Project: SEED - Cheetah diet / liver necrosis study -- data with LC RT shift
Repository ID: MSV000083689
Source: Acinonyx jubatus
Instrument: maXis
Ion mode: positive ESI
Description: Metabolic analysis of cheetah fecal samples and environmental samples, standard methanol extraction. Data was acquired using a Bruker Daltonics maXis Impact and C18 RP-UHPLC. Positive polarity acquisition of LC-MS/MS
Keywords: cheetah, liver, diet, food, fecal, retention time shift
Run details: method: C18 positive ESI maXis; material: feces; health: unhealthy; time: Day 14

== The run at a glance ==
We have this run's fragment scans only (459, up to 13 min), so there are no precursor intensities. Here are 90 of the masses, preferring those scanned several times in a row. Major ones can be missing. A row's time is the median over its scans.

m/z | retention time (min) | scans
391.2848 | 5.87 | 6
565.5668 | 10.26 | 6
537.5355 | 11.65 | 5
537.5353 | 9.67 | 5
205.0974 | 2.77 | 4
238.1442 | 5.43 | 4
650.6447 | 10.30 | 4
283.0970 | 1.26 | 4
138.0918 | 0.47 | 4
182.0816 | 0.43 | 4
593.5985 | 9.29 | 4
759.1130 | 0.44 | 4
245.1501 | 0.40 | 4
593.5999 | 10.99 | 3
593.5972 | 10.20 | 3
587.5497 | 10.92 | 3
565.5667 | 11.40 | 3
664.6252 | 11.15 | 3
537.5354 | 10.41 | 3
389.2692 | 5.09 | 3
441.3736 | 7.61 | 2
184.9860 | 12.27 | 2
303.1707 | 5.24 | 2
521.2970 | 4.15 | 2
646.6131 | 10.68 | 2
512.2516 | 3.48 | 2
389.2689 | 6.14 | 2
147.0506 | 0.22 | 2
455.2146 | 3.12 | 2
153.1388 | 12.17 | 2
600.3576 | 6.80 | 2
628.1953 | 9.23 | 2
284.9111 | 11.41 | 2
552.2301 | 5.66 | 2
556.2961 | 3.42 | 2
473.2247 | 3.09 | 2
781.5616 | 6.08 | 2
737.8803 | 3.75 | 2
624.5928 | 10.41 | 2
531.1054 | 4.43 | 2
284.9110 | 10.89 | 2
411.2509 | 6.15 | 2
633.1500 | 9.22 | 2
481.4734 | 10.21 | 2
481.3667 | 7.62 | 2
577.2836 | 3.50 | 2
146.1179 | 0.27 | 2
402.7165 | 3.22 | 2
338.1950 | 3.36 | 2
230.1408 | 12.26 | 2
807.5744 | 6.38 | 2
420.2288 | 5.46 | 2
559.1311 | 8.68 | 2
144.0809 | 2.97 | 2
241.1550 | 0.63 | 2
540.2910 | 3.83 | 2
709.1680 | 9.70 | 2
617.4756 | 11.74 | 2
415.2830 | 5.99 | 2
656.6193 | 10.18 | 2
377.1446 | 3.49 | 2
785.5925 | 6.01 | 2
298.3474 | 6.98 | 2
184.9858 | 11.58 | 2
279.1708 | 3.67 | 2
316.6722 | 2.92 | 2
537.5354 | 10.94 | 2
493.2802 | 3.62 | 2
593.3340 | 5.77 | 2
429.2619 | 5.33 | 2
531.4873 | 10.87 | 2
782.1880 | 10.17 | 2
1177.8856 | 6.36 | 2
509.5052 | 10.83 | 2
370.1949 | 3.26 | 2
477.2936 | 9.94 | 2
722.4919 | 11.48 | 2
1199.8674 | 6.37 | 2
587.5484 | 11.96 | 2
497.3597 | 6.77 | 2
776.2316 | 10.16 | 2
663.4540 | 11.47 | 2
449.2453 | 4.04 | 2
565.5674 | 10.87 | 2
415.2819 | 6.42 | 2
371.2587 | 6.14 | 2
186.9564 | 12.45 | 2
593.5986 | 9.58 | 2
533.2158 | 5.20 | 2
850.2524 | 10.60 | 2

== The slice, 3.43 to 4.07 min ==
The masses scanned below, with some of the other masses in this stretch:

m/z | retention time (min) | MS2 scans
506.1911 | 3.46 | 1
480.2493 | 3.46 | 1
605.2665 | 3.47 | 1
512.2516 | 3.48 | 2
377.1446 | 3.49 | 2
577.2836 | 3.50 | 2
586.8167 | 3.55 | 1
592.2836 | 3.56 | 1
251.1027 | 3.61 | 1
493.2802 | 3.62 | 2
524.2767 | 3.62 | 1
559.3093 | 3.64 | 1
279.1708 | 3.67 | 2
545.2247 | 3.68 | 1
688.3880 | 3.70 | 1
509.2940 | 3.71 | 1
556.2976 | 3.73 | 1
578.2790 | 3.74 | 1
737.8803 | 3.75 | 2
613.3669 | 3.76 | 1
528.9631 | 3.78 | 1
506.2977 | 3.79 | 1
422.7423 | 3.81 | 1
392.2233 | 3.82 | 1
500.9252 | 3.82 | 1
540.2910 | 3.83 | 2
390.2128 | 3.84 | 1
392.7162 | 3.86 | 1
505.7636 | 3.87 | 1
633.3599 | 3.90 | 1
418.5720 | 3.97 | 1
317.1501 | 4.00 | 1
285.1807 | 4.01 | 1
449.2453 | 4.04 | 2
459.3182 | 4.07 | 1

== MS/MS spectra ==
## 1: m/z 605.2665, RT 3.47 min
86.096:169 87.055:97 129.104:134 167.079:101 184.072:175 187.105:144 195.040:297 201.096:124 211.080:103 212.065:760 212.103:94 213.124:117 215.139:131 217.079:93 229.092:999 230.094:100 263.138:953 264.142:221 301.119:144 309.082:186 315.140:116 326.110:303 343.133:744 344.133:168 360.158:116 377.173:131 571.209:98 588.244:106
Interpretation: Likely formula C26H36N8O9 ([M+H]+, ion C26H37N8O9+).
Possible structures for C26H36N8O9 [M+H]+ (probability): NC(=O)CC(N)C(=O)NC(CC(N)=O)C(=O)NC(CC(N)=O)C(=O)N1CCCC1C(=O)NC(Cc1ccccc1)C(=O)O (in silico) (0.23); other (0.77)
Annotated peaks: 86.096 C5H12N+; 87.055 C3H7N2O+; 129.104 C6H13N2O+; 212.103 C9H14N3O3+; 213.124 C10H17N2O3+; 215.139 C10H19N2O3+; 229.092 C7H17O8+; 263.138 C10H15N8O+; 301.119 C16H17N2O4+; 326.110 C12H16N5O6+; 344.133 C11H18N7O6+; 588.244 C26H34N7O9+

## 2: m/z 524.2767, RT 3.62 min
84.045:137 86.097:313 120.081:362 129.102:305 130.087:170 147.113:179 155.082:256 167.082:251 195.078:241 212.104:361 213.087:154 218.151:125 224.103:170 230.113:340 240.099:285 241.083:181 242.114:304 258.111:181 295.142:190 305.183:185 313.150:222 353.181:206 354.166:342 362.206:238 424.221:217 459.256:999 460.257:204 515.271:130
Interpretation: Fragments with one fitting formula: 167.082 C8H11N2O2+, 155.082 C7H11N2O2+, 147.113 C6H15N2O2+, 130.087 C6H12NO2+, 129.102 C6H13N2O+, 120.081 C8H10N+, 86.097 C5H12N+, 84.045 C4H6NO+.

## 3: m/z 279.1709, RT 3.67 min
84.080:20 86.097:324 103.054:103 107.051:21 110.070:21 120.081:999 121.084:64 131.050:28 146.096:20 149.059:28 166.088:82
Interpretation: [M+H]+ of C15H22N2O3; a weak lead is H-Phe-Leu-OH, CC(C)CC(NC(=O)C(N)Cc1ccccc1)C(=O)O or something close to it. Class: Carboxylic acids and derivatives.
Annotated peaks: 86.097 C5H12N+; 103.054 C8H7+; 120.081 C8H10N+; 166.088 C9H12NO2+

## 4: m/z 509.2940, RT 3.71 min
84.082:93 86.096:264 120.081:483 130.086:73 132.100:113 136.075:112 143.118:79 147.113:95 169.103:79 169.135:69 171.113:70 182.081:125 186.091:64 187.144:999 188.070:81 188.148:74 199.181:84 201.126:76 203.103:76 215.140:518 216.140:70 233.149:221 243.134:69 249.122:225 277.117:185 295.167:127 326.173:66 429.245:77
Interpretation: Fragments with one fitting formula: 171.113 C8H15N2O2+, 169.135 C9H17N2O+, 147.113 C6H15N2O2+, 143.118 C7H15N2O+, 120.081 C8H10N+, 86.096 C5H12N+.

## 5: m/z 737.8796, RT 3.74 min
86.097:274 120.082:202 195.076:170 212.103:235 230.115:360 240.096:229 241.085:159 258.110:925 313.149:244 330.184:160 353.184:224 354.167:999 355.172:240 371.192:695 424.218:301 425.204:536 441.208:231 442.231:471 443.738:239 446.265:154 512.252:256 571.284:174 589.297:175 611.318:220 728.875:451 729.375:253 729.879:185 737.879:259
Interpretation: Fragments with one fitting formula: 86.097 C5H12N+.

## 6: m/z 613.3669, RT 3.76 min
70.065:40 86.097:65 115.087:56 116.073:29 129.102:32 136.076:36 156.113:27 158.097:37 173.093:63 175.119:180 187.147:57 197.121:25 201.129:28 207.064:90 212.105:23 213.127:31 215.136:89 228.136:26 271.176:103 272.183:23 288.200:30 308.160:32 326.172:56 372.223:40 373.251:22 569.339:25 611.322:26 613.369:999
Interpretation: Likely formula C27H48N8O8 ([M+H]+, ion C27H49N8O8+). Class: Polypeptides.
Annotated peaks: 70.065 C4H8N+; 86.097 C5H12N+; 115.087 C5H11N2O+; 129.102 C6H13N2O+; 136.076 C8H10NO+; 156.113 C7H14N3O+; 158.097 C11H12N+; 173.093 C7H13N2O3+; 175.119 C6H15N4O2+; 197.121 C14H15N+•; 201.129 C14H17O+; 207.064 C9H9N3O3+•; 212.105 C11H16O4+•; 213.127 C13H15N3+•; 228.136 C10H18N3O3+; 271.176 C10H21N7O2+•; 272.183 C10H22N7O2+; 326.172 C15H24N3O5+; 373.251 C22H33N2O3+; 613.369 precursor

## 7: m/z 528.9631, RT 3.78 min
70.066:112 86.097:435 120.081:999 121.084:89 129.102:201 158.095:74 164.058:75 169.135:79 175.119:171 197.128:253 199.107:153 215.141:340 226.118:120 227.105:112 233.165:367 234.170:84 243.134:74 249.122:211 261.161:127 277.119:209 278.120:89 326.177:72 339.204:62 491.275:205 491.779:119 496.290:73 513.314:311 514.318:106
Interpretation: Fragments with one fitting formula: 129.102 C6H13N2O+, 120.081 C8H10N+, 86.097 C5H12N+.

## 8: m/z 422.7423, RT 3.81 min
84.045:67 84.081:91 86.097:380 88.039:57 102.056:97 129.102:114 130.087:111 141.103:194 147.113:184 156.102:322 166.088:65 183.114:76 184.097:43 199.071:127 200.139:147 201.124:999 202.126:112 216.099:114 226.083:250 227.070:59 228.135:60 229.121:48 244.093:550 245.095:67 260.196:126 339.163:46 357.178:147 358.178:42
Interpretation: Fragments with one fitting formula: 156.102 C8H14NO2+, 147.113 C6H15N2O2+, 141.103 C7H13N2O+, 130.087 C6H12NO2+, 102.056 C4H8NO2+, 88.039 C3H6NO2+, 86.097 C5H12N+, 84.081 C5H10N+, 84.045 C4H6NO+.

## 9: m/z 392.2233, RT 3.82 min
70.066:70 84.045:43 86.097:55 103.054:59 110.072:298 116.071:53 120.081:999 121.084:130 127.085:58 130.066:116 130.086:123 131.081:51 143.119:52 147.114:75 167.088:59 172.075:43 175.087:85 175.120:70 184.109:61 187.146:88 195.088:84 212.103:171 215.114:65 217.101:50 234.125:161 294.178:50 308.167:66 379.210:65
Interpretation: Fragments with one fitting formula: 143.119 C7H15N2O+, 131.081 C5H11N2O2+, 120.081 C8H10N+, 116.071 C5H10NO2+, 103.054 C8H7+, 86.097 C5H12N+, 70.066 C4H8N+.

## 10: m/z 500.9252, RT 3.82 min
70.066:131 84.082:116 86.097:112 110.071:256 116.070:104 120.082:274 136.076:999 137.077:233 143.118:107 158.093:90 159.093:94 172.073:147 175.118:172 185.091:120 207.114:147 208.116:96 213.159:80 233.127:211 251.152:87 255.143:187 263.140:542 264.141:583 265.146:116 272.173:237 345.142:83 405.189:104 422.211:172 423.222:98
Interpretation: Fragments with one fitting formula: 158.093 C6H12N3O2+, 143.118 C7H15N2O+, 136.076 C8H10NO+, 120.082 C8H10N+, 86.097 C5H12N+.

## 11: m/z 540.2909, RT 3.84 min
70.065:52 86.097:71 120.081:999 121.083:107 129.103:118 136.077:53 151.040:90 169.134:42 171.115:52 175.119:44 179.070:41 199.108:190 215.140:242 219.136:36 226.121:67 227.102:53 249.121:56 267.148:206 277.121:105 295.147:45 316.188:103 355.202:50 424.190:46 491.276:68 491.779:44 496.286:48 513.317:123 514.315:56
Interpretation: Fragments with one fitting formula: 129.103 C6H13N2O+, 120.081 C8H10N+, 86.097 C5H12N+, 70.065 C4H8N+.

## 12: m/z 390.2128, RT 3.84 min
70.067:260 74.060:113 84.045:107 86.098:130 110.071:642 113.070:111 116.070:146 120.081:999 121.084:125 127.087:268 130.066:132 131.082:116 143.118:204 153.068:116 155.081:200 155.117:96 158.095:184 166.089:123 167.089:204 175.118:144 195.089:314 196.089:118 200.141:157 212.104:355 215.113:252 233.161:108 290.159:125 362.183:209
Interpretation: Fragments with one fitting formula: 143.118 C7H15N2O+, 131.082 C5H11N2O2+, 130.066 C9H8N+, 127.087 C6H11N2O+, 120.081 C8H10N+, 116.070 C5H10NO2+, 110.071 C5H8N3+, 84.045 C4H6NO+, 74.060 C3H8NO+.

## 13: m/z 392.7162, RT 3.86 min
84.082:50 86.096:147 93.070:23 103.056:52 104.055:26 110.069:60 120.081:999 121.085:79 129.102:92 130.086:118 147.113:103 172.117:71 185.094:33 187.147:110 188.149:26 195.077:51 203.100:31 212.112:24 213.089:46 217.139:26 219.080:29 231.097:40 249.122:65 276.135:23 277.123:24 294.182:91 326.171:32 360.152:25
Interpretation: Fragments with one fitting formula: 147.113 C6H15N2O2+, 130.086 C6H12NO2+, 129.102 C6H13N2O+, 120.081 C8H10N+, 86.096 C5H12N+.

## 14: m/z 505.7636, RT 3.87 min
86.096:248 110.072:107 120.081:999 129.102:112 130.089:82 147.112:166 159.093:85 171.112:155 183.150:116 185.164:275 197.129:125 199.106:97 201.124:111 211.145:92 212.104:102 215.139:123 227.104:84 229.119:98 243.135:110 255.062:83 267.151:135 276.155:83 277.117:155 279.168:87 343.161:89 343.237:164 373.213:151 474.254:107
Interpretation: Fragments with one fitting formula: 120.081 C8H10N+, 86.096 C5H12N+.

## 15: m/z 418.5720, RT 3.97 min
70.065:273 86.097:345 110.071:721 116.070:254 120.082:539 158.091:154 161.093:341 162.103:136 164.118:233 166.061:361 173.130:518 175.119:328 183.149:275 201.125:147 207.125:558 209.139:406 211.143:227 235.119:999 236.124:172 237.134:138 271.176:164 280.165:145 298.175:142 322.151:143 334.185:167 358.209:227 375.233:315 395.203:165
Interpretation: Fragments with one fitting formula: 166.061 C7H8N3O2+, 164.118 C9H14N3+, 162.103 C9H12N3+, 161.093 C6H13N2O3+, 120.082 C8H10N+, 116.070 C5H10NO2+, 110.071 C5H8N3+, 86.097 C5H12N+.

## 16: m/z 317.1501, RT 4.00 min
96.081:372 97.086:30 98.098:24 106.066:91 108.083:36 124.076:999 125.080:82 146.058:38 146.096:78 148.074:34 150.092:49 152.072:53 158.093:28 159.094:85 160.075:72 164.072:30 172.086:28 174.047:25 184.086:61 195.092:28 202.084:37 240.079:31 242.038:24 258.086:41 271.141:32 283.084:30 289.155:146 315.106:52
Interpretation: Likely formula C17H20N2O4 ([M+H]+, ion C17H21N2O4+).
Annotated peaks: 96.081 C6H10N+; 106.066 C7H8N+; 124.076 C7H10NO+; 146.096 C10H12N+; 150.092 C9H12NO+; 289.155 C16H21N2O3+

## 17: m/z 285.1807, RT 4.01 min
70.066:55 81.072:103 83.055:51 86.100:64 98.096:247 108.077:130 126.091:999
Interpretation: Likely formula C14H24N2O4 ([M+H]+, ion C14H25N2O4+).
Annotated peaks: 70.066 C4H8N+; 98.096 C6H12N+; 126.091 C7H12NO+

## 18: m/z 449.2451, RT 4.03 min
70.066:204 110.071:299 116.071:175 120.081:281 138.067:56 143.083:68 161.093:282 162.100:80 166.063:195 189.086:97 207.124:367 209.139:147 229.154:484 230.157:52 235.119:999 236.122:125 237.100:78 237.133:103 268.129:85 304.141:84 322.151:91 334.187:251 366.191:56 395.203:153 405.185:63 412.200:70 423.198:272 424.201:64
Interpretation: Reads as magnesium adduct ion (MgC17H37N4O8+).

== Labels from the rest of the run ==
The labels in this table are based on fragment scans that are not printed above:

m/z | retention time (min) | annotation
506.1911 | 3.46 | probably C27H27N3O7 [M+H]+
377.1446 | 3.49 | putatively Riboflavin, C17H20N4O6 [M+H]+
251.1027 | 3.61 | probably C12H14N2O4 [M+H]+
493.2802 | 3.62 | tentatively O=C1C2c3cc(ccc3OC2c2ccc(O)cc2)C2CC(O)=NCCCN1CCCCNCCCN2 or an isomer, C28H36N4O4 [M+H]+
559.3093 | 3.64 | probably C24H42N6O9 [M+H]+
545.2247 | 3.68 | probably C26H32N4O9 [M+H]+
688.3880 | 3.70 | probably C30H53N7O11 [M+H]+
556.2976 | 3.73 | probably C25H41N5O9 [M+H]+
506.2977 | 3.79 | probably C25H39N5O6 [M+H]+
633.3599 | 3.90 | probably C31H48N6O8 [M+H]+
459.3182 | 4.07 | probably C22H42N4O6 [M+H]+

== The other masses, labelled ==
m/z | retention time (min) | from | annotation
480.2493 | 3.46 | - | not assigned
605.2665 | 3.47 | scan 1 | probably C26H36N8O9 [M+H]+
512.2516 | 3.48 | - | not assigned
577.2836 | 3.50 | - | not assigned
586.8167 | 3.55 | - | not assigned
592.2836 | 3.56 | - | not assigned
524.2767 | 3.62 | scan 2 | not assigned
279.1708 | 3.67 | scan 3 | tentatively H-Phe-Leu-OH or an isomer, C15H22N2O3 [M+H]+
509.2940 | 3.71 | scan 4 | not assigned
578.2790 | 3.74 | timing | probably [M+Na]+ of the molecule that gives 556.2976 (C25H41N5O9)
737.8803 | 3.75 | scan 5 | not assigned
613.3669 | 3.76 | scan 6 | probably C27H48N8O8 [M+H]+
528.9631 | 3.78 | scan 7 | not assigned
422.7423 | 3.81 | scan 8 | not assigned
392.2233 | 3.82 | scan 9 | not assigned
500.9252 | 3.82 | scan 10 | not assigned
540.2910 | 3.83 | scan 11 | not assigned
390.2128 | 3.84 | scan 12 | not assigned
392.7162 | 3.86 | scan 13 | not assigned
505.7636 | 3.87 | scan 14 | not assigned
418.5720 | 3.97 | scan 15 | not assigned
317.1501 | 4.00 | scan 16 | probably C17H20N2O4 [M+H]+
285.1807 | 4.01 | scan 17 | probably C14H24N2O4 [M+H]+
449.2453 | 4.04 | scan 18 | probably a magnesium adduct ion

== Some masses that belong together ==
- At 3.73 min, 2 masses probably come from one molecule, C25H41N5O9: 556.2976 [M+H]+ and 578.2790 [M+Na]+.